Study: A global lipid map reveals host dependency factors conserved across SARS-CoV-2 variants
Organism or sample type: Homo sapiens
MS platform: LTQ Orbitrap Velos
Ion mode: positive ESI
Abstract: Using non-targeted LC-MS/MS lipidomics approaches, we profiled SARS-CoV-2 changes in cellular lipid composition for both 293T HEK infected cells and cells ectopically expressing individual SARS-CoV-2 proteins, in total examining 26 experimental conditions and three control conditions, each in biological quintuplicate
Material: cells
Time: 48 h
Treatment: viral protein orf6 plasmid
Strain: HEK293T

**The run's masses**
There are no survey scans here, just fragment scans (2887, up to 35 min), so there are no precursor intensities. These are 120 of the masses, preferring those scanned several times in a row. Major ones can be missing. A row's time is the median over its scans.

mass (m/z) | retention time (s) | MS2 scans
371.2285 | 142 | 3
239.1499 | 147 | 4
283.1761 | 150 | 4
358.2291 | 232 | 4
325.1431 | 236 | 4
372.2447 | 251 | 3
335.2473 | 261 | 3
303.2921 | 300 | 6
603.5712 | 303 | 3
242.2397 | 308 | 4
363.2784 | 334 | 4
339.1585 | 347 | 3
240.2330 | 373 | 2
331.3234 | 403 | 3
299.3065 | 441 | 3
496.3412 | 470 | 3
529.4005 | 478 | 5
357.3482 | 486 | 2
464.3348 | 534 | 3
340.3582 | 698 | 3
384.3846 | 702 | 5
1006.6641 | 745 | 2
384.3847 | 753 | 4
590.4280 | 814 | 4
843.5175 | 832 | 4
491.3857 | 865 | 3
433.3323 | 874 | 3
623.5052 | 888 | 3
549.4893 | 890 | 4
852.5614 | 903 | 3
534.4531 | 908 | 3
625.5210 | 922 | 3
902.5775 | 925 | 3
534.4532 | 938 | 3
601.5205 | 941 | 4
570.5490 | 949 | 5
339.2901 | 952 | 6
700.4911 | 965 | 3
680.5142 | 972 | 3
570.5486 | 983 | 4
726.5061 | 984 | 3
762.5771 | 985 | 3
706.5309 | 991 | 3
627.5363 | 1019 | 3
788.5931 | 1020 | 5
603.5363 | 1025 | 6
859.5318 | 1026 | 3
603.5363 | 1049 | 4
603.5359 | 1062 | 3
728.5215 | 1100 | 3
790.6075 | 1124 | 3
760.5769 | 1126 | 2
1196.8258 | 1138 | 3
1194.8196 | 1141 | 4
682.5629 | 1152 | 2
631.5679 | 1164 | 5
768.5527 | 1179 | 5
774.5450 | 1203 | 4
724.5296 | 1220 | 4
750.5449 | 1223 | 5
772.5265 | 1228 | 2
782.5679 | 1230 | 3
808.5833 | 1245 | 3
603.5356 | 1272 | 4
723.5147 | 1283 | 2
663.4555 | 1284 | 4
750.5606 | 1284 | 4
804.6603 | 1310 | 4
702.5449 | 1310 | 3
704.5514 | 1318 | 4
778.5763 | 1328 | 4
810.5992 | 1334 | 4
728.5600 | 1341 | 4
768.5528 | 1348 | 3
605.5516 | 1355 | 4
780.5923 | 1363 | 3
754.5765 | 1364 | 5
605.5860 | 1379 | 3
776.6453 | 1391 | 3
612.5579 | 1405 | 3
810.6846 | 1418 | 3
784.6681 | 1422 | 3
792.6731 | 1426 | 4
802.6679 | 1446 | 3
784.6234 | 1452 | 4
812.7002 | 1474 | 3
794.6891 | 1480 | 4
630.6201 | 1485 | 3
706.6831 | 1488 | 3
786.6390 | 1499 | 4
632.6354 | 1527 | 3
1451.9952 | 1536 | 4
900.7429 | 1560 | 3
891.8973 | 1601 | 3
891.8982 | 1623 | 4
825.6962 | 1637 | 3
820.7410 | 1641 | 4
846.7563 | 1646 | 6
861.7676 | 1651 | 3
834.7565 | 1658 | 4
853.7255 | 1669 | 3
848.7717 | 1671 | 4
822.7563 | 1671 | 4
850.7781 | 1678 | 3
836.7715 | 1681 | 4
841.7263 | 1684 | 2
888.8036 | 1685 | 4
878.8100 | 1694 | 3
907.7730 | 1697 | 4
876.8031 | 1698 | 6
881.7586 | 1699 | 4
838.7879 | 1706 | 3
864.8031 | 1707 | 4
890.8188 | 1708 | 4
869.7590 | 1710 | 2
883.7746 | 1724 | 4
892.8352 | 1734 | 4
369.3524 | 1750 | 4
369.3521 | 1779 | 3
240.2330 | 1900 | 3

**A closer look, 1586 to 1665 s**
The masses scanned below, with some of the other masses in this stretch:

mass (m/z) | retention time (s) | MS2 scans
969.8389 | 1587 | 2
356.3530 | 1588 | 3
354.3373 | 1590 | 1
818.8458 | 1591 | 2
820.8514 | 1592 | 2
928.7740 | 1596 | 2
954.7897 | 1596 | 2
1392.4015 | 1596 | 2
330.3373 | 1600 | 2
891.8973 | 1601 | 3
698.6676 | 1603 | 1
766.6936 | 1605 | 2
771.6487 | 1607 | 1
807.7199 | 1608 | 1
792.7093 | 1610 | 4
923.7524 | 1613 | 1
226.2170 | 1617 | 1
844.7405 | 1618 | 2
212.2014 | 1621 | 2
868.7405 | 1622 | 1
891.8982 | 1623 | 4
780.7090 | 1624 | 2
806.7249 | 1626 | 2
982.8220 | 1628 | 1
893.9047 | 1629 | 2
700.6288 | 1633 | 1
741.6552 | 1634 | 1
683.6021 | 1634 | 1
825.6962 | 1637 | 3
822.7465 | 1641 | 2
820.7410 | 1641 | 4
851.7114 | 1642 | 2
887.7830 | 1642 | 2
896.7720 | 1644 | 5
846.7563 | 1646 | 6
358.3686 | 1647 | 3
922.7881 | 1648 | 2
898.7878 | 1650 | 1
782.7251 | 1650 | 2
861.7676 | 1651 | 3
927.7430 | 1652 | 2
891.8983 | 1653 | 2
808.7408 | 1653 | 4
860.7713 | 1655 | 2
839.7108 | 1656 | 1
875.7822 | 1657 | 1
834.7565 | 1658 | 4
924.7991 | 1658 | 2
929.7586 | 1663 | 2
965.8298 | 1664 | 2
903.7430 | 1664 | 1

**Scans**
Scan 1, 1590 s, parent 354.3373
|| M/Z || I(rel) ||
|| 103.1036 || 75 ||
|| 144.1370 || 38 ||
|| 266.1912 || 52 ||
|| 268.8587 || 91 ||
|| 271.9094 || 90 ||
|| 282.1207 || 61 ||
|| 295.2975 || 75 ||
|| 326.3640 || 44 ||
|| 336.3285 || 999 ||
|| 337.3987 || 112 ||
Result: Ion formula C22H44NO2+; adduct and structure open.

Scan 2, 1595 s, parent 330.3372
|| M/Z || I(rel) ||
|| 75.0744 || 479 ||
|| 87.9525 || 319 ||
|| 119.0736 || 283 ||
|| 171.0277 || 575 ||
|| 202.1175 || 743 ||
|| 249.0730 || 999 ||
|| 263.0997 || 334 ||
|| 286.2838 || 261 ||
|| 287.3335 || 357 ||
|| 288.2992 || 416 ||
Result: Ion formula probably C20H44NO2+. Some main peaks are unassigned, so the spectrum may be mixed.

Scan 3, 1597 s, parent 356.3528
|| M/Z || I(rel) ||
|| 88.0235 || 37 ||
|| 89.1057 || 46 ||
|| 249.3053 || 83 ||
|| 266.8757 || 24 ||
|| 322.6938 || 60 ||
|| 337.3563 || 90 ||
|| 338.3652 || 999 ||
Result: Ion formula C22H46NO2+; adduct and structure open. Some main peaks are unassigned, so the spectrum may be mixed.

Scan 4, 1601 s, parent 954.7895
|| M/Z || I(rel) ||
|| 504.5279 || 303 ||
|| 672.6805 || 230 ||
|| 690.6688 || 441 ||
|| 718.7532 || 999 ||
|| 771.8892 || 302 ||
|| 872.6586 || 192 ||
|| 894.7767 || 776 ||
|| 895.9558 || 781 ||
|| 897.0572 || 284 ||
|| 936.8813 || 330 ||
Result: Ion formula probably C56H109NO8P+. Another ion of the same compound would help confirm this.

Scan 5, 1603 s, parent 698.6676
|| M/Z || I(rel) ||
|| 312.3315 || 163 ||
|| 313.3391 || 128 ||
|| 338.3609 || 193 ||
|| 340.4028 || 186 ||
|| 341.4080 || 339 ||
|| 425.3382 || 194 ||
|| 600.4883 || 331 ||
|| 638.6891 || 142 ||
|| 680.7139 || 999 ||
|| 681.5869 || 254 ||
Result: Ion formula probably C43H88NO5+. This scan alone may not settle the call. Some main peaks are unassigned, so the spectrum may be mixed.

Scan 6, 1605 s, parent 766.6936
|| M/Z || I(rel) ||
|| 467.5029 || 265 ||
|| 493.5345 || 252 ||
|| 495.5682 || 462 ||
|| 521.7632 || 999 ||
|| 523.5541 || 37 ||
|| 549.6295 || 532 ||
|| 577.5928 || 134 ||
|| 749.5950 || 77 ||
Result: Ion formula probably C47H92NO6+.

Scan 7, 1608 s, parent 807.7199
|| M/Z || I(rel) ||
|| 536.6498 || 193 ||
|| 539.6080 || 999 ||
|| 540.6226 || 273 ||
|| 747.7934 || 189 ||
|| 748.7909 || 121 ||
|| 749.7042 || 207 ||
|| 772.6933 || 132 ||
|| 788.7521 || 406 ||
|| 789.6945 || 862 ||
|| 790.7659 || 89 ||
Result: Ion formula probably C49H95N2O6+. Another ion of the same compound would help confirm this.

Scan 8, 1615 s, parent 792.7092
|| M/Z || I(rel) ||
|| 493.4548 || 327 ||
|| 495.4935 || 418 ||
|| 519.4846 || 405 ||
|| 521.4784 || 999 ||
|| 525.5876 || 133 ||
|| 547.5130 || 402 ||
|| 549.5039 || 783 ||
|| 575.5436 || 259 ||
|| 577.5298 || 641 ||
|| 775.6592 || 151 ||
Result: Ion formula probably C49H94NO6+.

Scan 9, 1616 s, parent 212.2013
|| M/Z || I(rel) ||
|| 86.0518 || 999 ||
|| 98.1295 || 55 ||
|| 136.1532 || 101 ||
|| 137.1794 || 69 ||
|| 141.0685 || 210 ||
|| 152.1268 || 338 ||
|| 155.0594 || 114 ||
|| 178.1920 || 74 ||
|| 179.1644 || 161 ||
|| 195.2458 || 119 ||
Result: Ion formula probably C13H26NO+. This scan alone may not settle the call. Some main peaks are unassigned, so the spectrum may be mixed.

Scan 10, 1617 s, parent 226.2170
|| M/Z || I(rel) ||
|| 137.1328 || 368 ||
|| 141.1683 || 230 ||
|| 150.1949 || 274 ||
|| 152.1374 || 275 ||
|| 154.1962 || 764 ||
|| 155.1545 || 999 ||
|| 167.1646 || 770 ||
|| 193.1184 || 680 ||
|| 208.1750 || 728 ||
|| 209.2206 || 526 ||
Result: Ion formula probably C14H28NO+. This scan alone may not settle the call. Some main peaks are unassigned, so the spectrum may be mixed.

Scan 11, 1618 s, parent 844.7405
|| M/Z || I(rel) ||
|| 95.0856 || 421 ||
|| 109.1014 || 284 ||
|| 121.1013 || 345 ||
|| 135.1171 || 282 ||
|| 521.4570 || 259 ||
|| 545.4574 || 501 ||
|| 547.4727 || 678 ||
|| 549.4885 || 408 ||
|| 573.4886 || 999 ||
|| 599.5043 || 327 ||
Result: Ion formula C53H98NO6+; adduct and structure open. Estimated probability 1.00.

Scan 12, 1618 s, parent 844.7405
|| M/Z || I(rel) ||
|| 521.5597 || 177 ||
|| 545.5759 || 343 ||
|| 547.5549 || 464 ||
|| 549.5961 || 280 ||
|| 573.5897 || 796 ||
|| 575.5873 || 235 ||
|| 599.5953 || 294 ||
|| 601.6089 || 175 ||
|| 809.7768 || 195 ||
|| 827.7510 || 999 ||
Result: Ion formula probably C53H98NO6+.

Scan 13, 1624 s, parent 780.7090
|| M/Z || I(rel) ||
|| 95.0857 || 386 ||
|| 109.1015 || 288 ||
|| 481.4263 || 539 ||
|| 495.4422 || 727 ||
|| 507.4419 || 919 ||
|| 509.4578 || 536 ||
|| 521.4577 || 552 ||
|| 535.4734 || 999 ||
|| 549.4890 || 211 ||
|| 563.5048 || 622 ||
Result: Lipid: TG 45:1 (C48H90O6, [M+NH4]+).

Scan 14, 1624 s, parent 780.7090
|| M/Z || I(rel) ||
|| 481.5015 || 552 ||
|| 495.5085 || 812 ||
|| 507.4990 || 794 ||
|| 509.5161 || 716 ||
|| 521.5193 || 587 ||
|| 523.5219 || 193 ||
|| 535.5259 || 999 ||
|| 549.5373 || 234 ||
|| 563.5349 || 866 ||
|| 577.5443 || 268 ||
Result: Ion formula probably C48H94NO6+. This scan alone may not settle the call.

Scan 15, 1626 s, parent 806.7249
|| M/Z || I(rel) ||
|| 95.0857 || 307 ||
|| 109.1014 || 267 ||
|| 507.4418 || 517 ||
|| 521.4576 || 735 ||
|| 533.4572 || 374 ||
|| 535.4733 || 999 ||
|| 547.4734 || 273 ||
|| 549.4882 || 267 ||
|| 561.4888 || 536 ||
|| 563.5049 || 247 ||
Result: Level 3: TG 47:2 | C50H92O6 | [M+NH4]+.

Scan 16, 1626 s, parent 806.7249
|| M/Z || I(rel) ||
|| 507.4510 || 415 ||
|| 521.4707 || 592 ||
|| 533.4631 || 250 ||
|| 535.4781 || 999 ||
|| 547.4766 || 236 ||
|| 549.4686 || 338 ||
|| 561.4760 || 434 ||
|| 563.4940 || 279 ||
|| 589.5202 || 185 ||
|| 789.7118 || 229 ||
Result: Ion formula C50H96NO6+; adduct and structure open.

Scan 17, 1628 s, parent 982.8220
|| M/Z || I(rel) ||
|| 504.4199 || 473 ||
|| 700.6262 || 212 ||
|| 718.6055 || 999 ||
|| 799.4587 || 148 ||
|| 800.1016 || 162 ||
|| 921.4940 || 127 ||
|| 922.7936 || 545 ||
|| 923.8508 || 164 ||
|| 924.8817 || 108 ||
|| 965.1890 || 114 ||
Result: Tentatively the lipid PC 50:2 (C58H112NO8P, [M+H]+). Another ion of the same compound would help confirm this. Estimated probability 0.89.

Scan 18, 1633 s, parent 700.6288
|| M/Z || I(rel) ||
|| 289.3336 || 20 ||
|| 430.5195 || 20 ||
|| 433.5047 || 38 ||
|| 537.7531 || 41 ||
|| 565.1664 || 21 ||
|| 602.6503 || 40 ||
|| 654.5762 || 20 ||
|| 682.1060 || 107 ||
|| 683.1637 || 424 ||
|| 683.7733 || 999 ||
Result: Ion formula probably C42H86NO4S+. This scan alone may not settle the call. Some main peaks are unassigned, so the spectrum may be mixed.

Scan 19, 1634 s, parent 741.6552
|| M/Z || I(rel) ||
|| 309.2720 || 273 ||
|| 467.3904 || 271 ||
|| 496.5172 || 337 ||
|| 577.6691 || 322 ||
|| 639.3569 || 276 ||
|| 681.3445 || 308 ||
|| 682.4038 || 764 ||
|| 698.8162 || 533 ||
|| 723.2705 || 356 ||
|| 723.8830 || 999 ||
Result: Ion formula probably C44H89N2O4S+. Another ion of the same compound would help confirm this.

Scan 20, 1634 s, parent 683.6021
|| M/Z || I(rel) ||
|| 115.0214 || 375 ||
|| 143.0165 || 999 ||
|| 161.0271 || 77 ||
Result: Ion formula probably C42H83O4S+. Estimated probability 0.76.

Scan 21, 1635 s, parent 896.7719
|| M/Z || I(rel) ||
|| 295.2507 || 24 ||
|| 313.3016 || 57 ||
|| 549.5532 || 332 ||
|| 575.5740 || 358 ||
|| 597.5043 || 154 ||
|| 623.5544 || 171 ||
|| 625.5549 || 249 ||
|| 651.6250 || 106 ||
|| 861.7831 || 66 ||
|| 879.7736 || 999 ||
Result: Ion formula probably C57H102NO6+. Estimated probability 0.85. Likely class: Glycerolipids.

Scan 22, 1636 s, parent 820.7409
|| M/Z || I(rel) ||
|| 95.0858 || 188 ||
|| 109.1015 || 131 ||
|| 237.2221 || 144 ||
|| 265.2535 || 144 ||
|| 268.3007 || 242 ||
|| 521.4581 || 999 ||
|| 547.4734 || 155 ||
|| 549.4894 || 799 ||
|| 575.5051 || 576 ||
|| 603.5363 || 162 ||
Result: Ion formula C51H98NO6+; adduct and structure open. Estimated probability 0.98.

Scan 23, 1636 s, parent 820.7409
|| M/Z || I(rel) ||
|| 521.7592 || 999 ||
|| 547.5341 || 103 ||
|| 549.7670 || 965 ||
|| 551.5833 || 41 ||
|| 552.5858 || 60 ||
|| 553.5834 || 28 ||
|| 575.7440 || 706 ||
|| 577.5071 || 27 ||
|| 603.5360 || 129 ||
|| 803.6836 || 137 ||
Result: Ion formula C51H98NO6+; adduct and structure open. This scan alone may not settle the call. Some main peaks are unassigned, so the spectrum may be mixed.

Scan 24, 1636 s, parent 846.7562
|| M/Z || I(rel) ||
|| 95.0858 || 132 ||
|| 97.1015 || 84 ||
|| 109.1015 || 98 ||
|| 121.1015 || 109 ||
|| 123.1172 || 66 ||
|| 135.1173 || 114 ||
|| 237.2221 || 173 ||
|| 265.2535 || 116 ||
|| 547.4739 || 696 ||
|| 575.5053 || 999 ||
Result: Lipid: TG 50:3 (C53H96O6, [M+NH4]+).

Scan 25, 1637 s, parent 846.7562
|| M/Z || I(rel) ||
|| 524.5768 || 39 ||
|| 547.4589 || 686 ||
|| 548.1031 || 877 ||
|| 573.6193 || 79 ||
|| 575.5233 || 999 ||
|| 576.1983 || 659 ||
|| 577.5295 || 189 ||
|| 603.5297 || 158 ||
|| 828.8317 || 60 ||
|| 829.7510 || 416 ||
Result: Ion formula probably C53H100NO6+.

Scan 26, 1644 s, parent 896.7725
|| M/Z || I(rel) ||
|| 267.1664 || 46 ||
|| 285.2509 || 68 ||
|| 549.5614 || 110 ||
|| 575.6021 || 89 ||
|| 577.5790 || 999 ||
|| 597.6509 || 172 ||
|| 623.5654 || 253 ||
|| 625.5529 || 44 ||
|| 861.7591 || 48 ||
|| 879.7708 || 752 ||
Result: Ion formula C57H102NO6+; adduct and structure open. Estimated probability 0.92.

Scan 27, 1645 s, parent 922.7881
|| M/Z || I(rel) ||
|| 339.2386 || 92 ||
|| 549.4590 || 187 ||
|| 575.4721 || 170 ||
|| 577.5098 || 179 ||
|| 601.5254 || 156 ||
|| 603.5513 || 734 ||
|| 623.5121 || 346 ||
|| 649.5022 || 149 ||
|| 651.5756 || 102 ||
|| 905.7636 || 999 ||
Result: Ion formula C59H104NO6+; adduct and structure open. Estimated probability 0.99.

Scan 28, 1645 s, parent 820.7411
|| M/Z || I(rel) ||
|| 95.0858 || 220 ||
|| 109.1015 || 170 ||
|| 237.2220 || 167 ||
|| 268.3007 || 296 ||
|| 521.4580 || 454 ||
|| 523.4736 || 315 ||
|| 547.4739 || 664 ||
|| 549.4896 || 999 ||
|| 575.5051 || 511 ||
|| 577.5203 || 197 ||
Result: Ion formula C51H98NO6+; adduct and structure open. Estimated probability 1.00.

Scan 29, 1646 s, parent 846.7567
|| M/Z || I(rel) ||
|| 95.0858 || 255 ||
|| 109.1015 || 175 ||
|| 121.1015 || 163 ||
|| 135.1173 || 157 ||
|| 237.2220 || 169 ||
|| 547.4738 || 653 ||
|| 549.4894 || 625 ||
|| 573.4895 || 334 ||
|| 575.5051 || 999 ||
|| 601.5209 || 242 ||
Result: Level 3: TG 50:3 | C53H96O6 | [M+NH4]+. Only the total of carbons and double bonds is known.

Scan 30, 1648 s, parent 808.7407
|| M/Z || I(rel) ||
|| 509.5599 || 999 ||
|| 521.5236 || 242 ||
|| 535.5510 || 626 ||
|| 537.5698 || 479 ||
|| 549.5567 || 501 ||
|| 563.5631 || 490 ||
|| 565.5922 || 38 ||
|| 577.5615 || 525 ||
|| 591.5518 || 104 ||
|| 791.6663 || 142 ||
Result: Ion formula C50H98NO6+; adduct and structure open. This scan alone may not settle the call.

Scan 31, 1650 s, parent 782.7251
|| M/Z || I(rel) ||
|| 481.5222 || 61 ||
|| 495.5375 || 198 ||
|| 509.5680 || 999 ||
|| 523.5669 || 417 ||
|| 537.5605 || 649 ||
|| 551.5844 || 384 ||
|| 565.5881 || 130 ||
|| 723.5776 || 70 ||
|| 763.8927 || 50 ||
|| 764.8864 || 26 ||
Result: Ion formula probably C48H96NO6+.

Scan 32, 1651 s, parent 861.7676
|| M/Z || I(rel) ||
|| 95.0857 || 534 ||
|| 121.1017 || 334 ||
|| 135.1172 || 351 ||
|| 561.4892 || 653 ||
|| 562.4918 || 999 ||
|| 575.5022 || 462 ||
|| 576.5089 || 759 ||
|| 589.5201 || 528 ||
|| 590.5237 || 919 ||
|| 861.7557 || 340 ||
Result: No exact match. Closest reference: TG 49:3 ([M+NH4]+ 832.7389), shifted by +29.0265 (+CH3N). So [M+NH4]+ of C53H97NO6. The scaffold is a hypothesis.

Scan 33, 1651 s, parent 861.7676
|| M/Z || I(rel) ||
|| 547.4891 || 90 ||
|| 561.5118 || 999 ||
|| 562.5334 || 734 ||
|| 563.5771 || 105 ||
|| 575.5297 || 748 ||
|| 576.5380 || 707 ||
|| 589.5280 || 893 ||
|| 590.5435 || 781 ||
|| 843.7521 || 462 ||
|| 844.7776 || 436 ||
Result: Ion formula probably C53H101N2O6+. Another ion of the same compound would help confirm this. Estimated probability 0.73.

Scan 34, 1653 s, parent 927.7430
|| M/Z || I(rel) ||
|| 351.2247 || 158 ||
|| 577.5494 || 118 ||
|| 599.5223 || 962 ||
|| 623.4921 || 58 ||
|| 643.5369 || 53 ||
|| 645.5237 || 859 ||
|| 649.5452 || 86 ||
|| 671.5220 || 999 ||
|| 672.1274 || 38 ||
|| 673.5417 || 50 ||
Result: Ion formula probably C59H100NaO6+.

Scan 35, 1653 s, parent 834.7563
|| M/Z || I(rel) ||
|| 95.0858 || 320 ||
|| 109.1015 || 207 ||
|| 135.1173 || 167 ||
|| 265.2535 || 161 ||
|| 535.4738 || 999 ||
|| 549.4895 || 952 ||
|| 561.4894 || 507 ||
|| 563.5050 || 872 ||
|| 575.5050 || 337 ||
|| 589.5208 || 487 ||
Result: triacylglycerol; TG 49:2; C52H96O6; [M+NH4]+.

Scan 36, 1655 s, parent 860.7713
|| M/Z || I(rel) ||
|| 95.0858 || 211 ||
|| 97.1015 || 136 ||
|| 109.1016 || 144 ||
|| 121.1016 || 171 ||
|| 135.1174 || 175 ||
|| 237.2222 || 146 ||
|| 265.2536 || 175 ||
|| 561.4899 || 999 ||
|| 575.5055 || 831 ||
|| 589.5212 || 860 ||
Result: triacylglycerol; TG 51:3; C54H98O6; [M+NH4]+.

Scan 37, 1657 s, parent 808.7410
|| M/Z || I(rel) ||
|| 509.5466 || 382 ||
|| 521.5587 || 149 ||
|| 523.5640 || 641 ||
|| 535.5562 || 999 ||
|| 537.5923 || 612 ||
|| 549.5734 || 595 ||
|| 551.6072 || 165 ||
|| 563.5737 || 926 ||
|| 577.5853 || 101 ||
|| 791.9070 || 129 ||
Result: Ion formula probably C50H98NO6+. This scan alone may not settle the call.

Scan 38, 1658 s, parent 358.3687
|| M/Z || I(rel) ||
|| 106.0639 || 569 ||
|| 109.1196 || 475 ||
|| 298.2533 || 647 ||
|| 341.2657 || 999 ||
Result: Ion formula C22H48NO2+; adduct and structure open.

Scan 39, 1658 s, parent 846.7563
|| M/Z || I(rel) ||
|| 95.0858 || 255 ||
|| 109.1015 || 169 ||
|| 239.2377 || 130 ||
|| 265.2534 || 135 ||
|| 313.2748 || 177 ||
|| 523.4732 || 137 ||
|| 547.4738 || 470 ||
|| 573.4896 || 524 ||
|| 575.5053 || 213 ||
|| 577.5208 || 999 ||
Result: [M+NH4]+ of TG 50:3, C53H96O6 (rule-based lipid annotation).

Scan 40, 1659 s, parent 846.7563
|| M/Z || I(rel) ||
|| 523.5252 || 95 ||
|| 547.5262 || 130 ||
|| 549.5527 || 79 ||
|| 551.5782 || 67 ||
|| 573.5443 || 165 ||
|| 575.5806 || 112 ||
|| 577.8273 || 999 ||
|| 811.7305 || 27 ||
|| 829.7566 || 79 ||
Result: Ion formula C53H100NO6+; adduct and structure open. This scan alone may not settle the call. Some main peaks are unassigned, so the spectrum may be mixed.

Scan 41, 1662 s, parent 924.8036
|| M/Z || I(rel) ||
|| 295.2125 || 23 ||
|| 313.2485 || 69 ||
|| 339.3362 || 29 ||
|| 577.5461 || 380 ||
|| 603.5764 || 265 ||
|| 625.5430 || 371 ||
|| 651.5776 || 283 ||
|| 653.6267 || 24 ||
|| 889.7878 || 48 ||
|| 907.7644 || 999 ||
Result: Ion formula probably C59H106NO6+.

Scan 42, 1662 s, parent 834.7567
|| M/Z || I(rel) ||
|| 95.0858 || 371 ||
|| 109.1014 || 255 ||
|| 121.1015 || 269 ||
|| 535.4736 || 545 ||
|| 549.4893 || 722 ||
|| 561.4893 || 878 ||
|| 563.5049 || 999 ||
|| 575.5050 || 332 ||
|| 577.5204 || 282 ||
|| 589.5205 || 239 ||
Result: [M+NH4]+ of TG 49:2, C52H96O6 (rule-based lipid annotation). Sum composition; the individual chains are not resolved.

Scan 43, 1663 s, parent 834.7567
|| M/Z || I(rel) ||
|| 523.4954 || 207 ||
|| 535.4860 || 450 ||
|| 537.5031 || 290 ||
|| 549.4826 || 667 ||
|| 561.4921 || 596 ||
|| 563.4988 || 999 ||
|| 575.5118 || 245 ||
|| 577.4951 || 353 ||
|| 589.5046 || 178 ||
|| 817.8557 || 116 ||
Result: Ion formula C52H100NO6+; adduct and structure open.

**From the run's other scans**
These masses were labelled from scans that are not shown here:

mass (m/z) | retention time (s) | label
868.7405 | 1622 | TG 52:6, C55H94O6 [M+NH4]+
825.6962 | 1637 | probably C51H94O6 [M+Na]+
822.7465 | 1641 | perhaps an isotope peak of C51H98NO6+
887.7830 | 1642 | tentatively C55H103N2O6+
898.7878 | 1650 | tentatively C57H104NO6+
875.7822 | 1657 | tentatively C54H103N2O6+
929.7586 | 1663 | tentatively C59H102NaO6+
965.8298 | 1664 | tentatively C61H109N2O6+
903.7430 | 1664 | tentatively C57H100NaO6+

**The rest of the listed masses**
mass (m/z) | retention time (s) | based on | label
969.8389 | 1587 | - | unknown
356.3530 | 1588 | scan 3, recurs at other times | probably C22H46NO2+ (the spectrum may be mixed) (perhaps background, or a peak's tail)
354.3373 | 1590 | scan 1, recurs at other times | probably C22H44NO2+ (perhaps background, or a peak's tail)
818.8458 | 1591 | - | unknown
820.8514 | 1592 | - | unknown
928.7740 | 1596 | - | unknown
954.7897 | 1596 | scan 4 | tentatively C56H109NO8P+
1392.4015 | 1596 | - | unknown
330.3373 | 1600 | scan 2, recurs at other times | tentatively C20H44NO2+ (the spectrum may be mixed) (perhaps background, or a peak's tail)
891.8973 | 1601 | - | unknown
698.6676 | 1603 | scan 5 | tentatively C43H88NO5+ (the spectrum may be mixed)
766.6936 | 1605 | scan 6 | tentatively C47H92NO6+
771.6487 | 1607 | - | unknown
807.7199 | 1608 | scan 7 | tentatively C49H95N2O6+
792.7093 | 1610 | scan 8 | tentatively C49H94NO6+
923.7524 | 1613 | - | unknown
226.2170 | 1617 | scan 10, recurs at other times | tentatively C14H28NO+ (the spectrum may be mixed) (perhaps background, or a peak's tail)
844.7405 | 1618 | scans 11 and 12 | C53H98NO6+
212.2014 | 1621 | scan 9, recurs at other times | tentatively C13H26NO+ (the spectrum may be mixed) (perhaps background, or a peak's tail)
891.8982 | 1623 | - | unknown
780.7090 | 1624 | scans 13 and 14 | TG 45:1, C48H90O6 [M+NH4]+
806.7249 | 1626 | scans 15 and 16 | TG 47:2, C50H92O6 [M+NH4]+
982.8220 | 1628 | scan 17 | tentatively PC 50:2, C58H112NO8P [M+H]+
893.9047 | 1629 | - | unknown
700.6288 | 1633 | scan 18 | tentatively C42H86NO4S+ (the spectrum may be mixed)
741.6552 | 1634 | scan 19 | tentatively C44H89N2O4S+
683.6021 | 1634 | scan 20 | tentatively C42H83O4S+
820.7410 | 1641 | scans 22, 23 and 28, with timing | probably [M+NH4]+ of the molecule that gives 825.6962 (C51H94O6)
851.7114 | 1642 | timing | probably [M+Na]+ of the molecule that gives 846.7563 (TG 50:3)
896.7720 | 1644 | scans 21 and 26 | tentatively C57H102NO6+
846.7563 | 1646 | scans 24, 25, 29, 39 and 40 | TG 50:3, C53H96O6 [M+NH4]+
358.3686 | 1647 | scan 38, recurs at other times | probably C22H48NO2+ (perhaps background, or a peak's tail)
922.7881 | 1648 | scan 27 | C59H104NO6+
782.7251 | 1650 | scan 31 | tentatively C48H96NO6+
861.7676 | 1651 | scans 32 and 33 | probably C53H97NO6 [M+NH4]+
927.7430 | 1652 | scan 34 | tentatively C59H100NaO6+
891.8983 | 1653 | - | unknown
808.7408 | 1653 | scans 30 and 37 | probably C50H98NO6+
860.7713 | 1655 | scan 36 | TG 51:3, C54H98O6 [M+NH4]+
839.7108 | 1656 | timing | probably [M+Na]+ of the molecule that gives 834.7565 (TG 49:2)
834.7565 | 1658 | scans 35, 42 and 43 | TG 49:2, C52H96O6 [M+NH4]+
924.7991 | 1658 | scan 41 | tentatively C59H106NO6+

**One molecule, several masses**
- At 1637 s, 2 masses probably come from one molecule, C51H94O6: 825.6962 [M+Na]+ and 820.7410 [M+NH4]+.
- At 1646 s, 2 masses probably come from one molecule, TG 50:3 (C53H96O6): 846.7563 [M+NH4]+ and 851.7114 [M+Na]+.
- At 1658 s, 2 masses probably come from one molecule, TG 49:2 (C52H96O6): 834.7565 [M+NH4]+ and 839.7108 [M+Na]+.